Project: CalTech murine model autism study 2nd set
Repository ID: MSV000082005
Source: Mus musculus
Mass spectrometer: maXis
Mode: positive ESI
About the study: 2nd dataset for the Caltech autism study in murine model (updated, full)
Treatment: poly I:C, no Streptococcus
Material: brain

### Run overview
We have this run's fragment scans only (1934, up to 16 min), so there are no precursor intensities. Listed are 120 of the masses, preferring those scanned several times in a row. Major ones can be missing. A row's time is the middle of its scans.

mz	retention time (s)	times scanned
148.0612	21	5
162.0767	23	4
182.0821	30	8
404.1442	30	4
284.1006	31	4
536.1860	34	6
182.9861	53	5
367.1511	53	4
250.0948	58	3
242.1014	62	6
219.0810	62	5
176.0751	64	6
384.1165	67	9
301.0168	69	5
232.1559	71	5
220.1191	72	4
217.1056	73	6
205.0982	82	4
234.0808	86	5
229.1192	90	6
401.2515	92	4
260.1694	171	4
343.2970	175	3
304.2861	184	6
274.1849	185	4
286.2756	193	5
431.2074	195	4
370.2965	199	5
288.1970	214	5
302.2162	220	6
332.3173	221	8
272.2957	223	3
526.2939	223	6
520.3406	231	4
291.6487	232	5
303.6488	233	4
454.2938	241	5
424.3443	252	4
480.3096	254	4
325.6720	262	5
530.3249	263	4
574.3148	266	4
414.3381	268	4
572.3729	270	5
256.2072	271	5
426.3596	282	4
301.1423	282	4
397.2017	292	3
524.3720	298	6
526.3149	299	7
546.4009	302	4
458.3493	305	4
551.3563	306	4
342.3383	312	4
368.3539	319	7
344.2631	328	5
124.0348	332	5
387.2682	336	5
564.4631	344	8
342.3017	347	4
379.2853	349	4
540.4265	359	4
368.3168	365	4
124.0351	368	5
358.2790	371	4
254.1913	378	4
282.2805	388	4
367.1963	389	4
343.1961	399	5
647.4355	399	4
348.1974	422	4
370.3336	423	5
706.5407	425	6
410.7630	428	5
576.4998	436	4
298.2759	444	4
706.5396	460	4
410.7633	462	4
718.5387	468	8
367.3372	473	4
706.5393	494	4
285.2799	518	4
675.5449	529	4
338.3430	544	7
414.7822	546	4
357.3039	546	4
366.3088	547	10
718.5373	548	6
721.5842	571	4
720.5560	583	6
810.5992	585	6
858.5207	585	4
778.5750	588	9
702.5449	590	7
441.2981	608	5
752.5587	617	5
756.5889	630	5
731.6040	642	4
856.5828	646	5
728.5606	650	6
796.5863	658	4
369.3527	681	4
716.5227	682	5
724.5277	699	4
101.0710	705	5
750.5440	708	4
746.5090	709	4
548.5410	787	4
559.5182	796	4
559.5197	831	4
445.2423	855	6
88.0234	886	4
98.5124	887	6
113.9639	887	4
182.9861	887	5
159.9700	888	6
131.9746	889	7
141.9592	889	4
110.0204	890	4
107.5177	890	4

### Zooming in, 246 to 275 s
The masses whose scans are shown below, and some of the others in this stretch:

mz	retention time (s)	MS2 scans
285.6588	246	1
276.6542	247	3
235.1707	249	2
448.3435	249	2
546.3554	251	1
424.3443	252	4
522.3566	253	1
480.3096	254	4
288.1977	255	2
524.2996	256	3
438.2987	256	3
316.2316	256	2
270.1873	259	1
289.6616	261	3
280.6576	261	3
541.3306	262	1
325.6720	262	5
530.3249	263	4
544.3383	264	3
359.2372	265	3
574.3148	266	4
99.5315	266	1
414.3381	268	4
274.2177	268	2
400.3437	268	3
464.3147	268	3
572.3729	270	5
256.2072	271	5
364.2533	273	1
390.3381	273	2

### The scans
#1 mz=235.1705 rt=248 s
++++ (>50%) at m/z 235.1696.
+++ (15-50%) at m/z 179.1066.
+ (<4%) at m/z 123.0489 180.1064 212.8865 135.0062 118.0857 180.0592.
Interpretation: [M+H]+ of C15H22O2; best candidate, uncertain: 3,5-Ditert-butyl-4-hydroxybenzaldehyde, CC(C)(C)c1cc(C=O)cc(C(C)(C)C)c1O. A better scan would help confirm this. Estimated probability 0.67.
Candidates for C15H22O2 [M+H]+, with the chance of each: 3,5-Ditert-butyl-4-hydroxybenzaldehyde, CC(C)(C)c1cc(C=O)cc(C(C)(C)C)c1O: 0.67; 3,5-Di-tert-butylsalicylaldehyde, CC(C)(C)c1cc(C=O)c(O)c(C(C)(C)C)c1: 0.17; none of these: 0.16
Fragment ions: 179.1066: C11H15O2+ (loss of C4H8); 235.1696: C15H23O2+ (precursor)

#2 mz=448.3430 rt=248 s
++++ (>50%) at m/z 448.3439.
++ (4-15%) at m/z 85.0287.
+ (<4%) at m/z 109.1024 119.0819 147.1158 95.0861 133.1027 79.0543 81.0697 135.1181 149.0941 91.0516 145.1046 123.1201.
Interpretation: Composition C27H46NO4+; not identified further. Estimated probability 0.99. Class: Fatty Acyls.
Fragment ions: 79.0543: C6H7+; 81.0697: C6H9+; 85.0287: C4H5O2+; 95.0861: C7H11+; 109.1024: C8H13+; 133.1027: C10H13+; 135.1181: C10H15+; 448.3439: C27H46NO4+ (precursor)

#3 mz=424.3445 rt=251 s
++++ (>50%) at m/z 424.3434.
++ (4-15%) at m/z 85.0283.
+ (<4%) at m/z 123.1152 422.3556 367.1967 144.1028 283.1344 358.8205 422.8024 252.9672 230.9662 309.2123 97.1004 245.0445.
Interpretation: Tentative composition C25H46NO4+.

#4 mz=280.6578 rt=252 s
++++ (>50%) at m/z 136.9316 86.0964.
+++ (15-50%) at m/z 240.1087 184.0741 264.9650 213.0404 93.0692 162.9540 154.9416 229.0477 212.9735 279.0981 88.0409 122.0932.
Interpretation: No confident match or formula.

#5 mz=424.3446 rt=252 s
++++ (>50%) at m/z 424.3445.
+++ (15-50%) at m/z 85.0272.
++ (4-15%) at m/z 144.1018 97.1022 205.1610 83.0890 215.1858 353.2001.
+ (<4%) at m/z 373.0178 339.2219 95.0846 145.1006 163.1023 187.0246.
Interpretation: Tentative composition C25H46NO4+.

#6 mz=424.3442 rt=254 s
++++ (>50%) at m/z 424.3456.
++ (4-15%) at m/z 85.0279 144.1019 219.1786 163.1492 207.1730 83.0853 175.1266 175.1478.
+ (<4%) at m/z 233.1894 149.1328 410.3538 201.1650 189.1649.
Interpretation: Tentative composition C25H46NO4+.

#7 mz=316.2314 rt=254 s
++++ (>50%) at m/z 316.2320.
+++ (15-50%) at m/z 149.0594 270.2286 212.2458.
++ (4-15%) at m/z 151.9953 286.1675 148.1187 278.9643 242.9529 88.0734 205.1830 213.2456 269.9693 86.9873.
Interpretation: No annotation.

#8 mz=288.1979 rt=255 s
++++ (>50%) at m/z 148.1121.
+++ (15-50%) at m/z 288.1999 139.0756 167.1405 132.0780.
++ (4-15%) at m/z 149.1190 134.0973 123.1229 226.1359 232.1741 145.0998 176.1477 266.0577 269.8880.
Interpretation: Tentative composition C18H26NO2+. Estimated probability 0.59.
Fragment ions: 134.0973: C9H12N+ (loss of C9H14O2); 139.0756: C8H11O2+ (loss of C10H15N); 148.1121: C10H14N+ (loss of C8H12O2); 226.1359: C16H18O+•; 288.1999: C18H26NO2+ (precursor)

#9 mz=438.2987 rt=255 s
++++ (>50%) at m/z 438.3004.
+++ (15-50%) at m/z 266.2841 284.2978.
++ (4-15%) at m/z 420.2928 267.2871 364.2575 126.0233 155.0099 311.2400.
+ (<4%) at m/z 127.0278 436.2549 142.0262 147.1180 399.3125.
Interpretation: Tentatively the lipid LPE O-16:1 (C21H44NO6P, [M+H]+). Estimated probability 0.55.
Fragment ions: 142.0262: C2H9NO4P+; 147.1180: C11H15+; 155.0099: C3H8O5P+; 266.2841: C18H36N+ (loss of C3H9O6P); 284.2978: C18H38NO+ (loss of C3H7O5P); 438.3004: C21H45NO6P+ (precursor)

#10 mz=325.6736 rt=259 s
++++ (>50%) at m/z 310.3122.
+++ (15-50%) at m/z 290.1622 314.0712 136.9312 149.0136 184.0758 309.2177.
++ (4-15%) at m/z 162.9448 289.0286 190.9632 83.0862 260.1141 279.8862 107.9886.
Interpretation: Fragments with one fitting formula: 83.0862 C6H11+.

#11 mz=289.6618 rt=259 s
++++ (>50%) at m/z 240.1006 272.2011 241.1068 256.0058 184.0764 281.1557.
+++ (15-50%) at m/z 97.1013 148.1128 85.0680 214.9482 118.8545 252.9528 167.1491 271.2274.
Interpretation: Not annotated.

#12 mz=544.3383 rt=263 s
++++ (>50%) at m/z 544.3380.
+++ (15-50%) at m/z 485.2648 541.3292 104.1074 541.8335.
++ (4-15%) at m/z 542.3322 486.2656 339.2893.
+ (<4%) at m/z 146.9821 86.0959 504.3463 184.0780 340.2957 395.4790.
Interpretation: Ion C26H52NNaO7P+, likely [M+Na]+ of C26H52NO7P; structure open.

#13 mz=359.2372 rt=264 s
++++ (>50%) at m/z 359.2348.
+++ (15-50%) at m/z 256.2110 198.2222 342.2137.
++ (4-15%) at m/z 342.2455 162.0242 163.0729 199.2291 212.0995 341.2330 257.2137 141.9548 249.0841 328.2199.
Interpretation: Tentative formulas, best first: C18H35N2O3S+, score 0.60. The first would be C18H34N2O3S as [M+H]+. If C18H35N2O3S+: fragment formulas: 342.2137 C18H32NO3S+, 256.2110 C15H30NS+, 198.2222 C13H28N+.

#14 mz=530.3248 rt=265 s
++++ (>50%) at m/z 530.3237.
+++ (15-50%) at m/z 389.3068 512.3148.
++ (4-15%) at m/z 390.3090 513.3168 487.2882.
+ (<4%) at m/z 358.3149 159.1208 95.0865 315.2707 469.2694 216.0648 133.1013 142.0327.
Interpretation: Lipid LPE 22:4 (C27H48NO7P, [M+H]+); chains and positions are not fixed. Estimated probability 0.93.
Fragment ions: 95.0865: C7H11+; 133.1013: C10H13+; 315.2707: C22H35O+; 389.3068: C25H41O3+ (loss of C2H8NO4P); 512.3148: C27H47NO6P+ (loss of H2O); 530.3237: C27H49NO7P+ (precursor)

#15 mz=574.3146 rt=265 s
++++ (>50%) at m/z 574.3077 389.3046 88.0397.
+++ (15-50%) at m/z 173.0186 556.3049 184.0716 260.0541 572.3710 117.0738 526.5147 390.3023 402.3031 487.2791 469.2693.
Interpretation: Neutral losses: H2O to 556.3049. Fragments with one fitting formula: 88.0397 C3H6NO2+.

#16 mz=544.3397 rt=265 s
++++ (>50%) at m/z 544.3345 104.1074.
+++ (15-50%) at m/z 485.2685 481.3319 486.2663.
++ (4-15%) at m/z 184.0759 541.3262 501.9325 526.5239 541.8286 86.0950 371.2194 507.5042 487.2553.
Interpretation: Neutral losses: C3H9N to 485.2685. Fragments with one fitting formula: 104.1074 C5H14NO+. Commonly read as 104.1074 (choline), though other structures fit.

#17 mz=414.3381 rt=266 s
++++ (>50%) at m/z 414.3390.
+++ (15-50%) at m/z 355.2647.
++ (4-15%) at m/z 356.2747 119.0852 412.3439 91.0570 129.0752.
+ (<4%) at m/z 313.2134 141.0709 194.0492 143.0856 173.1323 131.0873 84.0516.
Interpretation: Composition C27H44NO2+; not identified further. Estimated probability 0.96.
Fragment ions: 119.0852: C9H11+; 131.0873: C10H11+; 141.0709: C11H9+; 143.0856: C11H11+; 173.1323: C13H17+; 355.2647: C24H35O2+ (loss of C3H9N); 356.2747: C24H36O2+•; 414.3390: C27H44NO2+ (precursor)

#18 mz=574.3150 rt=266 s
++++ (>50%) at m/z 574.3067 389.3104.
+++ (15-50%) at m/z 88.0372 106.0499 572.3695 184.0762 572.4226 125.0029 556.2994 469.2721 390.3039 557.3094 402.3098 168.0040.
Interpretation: Fragments with one fitting formula: 106.0499 C3H8NO3+.

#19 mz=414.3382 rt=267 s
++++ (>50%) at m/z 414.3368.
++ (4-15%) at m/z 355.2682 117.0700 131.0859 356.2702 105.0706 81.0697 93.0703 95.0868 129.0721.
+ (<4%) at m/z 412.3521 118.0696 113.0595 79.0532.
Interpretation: Tentative composition C27H44NO2+.

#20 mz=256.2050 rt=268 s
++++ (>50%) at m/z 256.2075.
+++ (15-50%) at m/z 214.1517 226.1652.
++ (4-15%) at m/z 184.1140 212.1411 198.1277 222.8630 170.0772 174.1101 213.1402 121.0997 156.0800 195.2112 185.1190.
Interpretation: Unknown.

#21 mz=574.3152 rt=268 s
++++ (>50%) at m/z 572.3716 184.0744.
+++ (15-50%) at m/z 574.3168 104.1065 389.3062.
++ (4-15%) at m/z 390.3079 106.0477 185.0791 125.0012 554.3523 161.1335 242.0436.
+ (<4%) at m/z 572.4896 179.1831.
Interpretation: Tentative composition C28H49NO9P+. Estimated probability 0.82.
Fragment ions: 104.1065: C5H14NO+; 125.0012: C2H6O4P+; 161.1335: C12H17+; 184.0744: C5H15NO4P+; 242.0436: C6H13NO7P+; 389.3062: C25H41O3+ (loss of C3H8NO6P); 574.3168: C28H49NO9P+ (precursor)

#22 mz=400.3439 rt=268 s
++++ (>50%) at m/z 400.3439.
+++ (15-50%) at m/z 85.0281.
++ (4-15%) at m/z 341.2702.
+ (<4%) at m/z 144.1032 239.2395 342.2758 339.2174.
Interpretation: [M+H]+ of CAR 16:0, C23H45NO4 (rule-based lipid annotation). The spectrum gives chain length, not branching or attachment site.
Fragment ions: 85.0281: C4H5O2+; 144.1032: C7H14NO2+; 239.2395: C16H31O+ (loss of C7H15NO3); 341.2702: C20H37O4+ (loss of C3H9N); 400.3439: C23H46NO4+ (precursor)

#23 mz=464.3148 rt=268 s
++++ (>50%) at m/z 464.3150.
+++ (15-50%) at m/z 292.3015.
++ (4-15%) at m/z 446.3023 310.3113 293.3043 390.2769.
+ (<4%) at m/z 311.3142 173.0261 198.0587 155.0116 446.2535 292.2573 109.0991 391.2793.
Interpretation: Tentative: LPE O-18:2 (C23H46NO6P, [M+H]+). Class: ether lysophosphatidylethanolamine.
Fragment ions: 155.0116: C3H8O5P+; 292.3015: C20H38N+ (loss of C3H9O6P); 310.3113: C20H40NO+ (loss of C3H7O5P); 390.2769: C20H41NO4P+ (loss of C3H6O2); 446.3023: C23H45NO5P+ (loss of H2O); 464.3150: C23H47NO6P+ (precursor)

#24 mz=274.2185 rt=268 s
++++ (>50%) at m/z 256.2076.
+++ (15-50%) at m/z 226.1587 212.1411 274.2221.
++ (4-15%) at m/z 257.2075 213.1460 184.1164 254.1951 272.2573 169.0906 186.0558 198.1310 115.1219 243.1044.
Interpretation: Tentative composition C18H28NO+. A better scan would help confirm this. Estimated probability 0.72.
Fragment ions: 226.1587: C16H20N+; 256.2076: C18H26N+ (loss of H2O)

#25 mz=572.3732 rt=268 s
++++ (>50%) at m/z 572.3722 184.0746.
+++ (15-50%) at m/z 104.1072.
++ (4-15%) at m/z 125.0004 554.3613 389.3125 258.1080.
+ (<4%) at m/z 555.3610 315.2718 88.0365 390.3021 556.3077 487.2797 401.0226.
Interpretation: LPC 22:4, C30H54NO7P, [M+H]+; lysophosphatidylcholine by its class-specific fragments.
Fragment ions: 104.1072: C5H14NO+; 125.0004: C2H6O4P+; 184.0746: C5H15NO4P+; 315.2718: C22H35O+; 390.3021: C24H40NO3+ (loss of C6H15O4P); 554.3613: C30H53NO6P+ (loss of H2O); 572.3722: C30H55NO7P+ (precursor)

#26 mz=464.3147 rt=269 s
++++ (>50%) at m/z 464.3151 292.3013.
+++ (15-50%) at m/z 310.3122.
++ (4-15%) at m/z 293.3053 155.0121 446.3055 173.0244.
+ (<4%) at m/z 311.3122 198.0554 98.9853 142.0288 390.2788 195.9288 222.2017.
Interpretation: Tentative: LPE O-18:2 (C23H46NO6P, [M+H]+).
Fragment ions: 155.0121: C3H8O5P+; 292.3013: C20H38N+ (loss of C3H9O6P); 310.3122: C20H40NO+ (loss of C3H7O5P); 390.2788: C20H41NO4P+ (loss of C3H6O2); 446.3055: C23H45NO5P+ (loss of H2O); 464.3151: C23H47NO6P+ (precursor)

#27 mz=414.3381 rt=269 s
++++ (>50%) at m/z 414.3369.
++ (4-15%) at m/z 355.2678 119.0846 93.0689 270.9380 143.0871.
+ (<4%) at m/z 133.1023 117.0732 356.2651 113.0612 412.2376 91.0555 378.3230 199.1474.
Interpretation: Tentative composition C27H44NO2+. A better scan would help confirm this.

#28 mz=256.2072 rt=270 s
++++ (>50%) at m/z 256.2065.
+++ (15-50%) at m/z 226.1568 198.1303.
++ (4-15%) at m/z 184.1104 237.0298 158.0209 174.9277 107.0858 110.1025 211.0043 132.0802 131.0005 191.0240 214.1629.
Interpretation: Tentative composition C18H26N+.

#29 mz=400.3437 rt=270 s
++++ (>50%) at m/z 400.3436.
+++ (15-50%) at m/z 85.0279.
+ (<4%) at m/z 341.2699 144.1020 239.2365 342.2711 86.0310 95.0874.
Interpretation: Fragments are those of a acylcarnitine. Mass fits CAR 16:0, C23H45NO4, as [M+H]+.
Fragment ions: 85.0279: C4H5O2+; 144.1020: C7H14NO2+; 239.2365: C16H31O+ (loss of C7H15NO3); 341.2699: C20H37O4+ (loss of C3H9N); 400.3436: C23H46NO4+ (precursor)

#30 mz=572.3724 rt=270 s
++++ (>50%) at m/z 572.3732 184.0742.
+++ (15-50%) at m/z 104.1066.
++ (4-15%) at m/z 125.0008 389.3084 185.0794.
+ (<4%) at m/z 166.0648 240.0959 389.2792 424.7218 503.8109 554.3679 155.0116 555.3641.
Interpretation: Level 3: LPC 22:4 | C30H54NO7P | [M+H]+.
Fragment ions: 104.1066: C5H14NO+; 125.0008: C2H6O4P+; 184.0742: C5H15NO4P+; 389.3084: C25H41O3+ (loss of C5H14NO4P); 572.3732: C30H55NO7P+ (precursor)

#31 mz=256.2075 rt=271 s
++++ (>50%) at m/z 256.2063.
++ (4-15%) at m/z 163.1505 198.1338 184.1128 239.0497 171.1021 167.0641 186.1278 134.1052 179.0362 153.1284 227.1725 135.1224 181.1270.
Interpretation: Tentative composition C18H26N+.

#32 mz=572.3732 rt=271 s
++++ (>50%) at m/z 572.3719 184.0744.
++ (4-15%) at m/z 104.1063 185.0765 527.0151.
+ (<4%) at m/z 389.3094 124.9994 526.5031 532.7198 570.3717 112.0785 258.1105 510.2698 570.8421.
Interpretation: Level 3: LPC 22:4 | C30H54NO7P | [M+H]+. The chain is known only by its carbons and double bonds.
Fragment ions: 104.1063: C5H14NO+; 124.9994: C2H6O4P+; 184.0744: C5H15NO4P+; 572.3719: C30H55NO7P+ (precursor)

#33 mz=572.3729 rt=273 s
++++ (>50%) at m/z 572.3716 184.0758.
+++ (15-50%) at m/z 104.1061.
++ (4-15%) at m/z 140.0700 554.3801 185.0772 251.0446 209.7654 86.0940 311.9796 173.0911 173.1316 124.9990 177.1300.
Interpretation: Level 3: LPC 22:4 | C30H54NO7P | [M+H]+.
Fragment ions: 140.0700: C7H10NO2+; 184.0758: C12H10NO+; 572.3716: C30H55NO7P+ (precursor)

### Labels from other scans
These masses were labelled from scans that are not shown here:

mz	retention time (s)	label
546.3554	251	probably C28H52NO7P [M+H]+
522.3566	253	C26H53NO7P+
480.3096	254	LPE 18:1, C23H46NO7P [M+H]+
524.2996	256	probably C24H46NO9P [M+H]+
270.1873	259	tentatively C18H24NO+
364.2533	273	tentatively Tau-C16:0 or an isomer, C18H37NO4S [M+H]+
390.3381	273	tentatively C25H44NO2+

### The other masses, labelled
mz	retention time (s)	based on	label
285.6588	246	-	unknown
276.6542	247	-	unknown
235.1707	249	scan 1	tentatively 3,5-Ditert-butyl-4-hydroxybenzaldehyde, C15H22O2 [M+H]+, usually a lab contaminant
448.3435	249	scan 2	C27H46NO4+
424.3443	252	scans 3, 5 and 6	tentatively C25H46NO4+
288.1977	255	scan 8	tentatively C18H26NO2+
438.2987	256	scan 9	tentatively LPE O-16:1, C21H44NO6P [M+H]+
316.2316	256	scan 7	unknown
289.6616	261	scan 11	unknown
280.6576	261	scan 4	unknown
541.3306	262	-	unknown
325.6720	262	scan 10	unknown
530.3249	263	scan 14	LPE 22:4, C27H48NO7P [M+H]+
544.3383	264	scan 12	probably C26H52NO7P [M+Na]+
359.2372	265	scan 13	unknown
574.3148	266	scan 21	tentatively C28H49NO9P+
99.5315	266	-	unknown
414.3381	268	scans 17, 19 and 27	C27H44NO2+
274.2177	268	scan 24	tentatively C18H28NO+
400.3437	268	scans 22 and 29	CAR 16:0, C23H45NO4 [M+H]+
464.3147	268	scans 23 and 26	tentatively LPE O-18:2 or an isomer, C23H46NO6P [M+H]+
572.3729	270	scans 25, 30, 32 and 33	LPC 22:4, C30H54NO7P [M+H]+
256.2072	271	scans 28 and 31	tentatively C18H26N+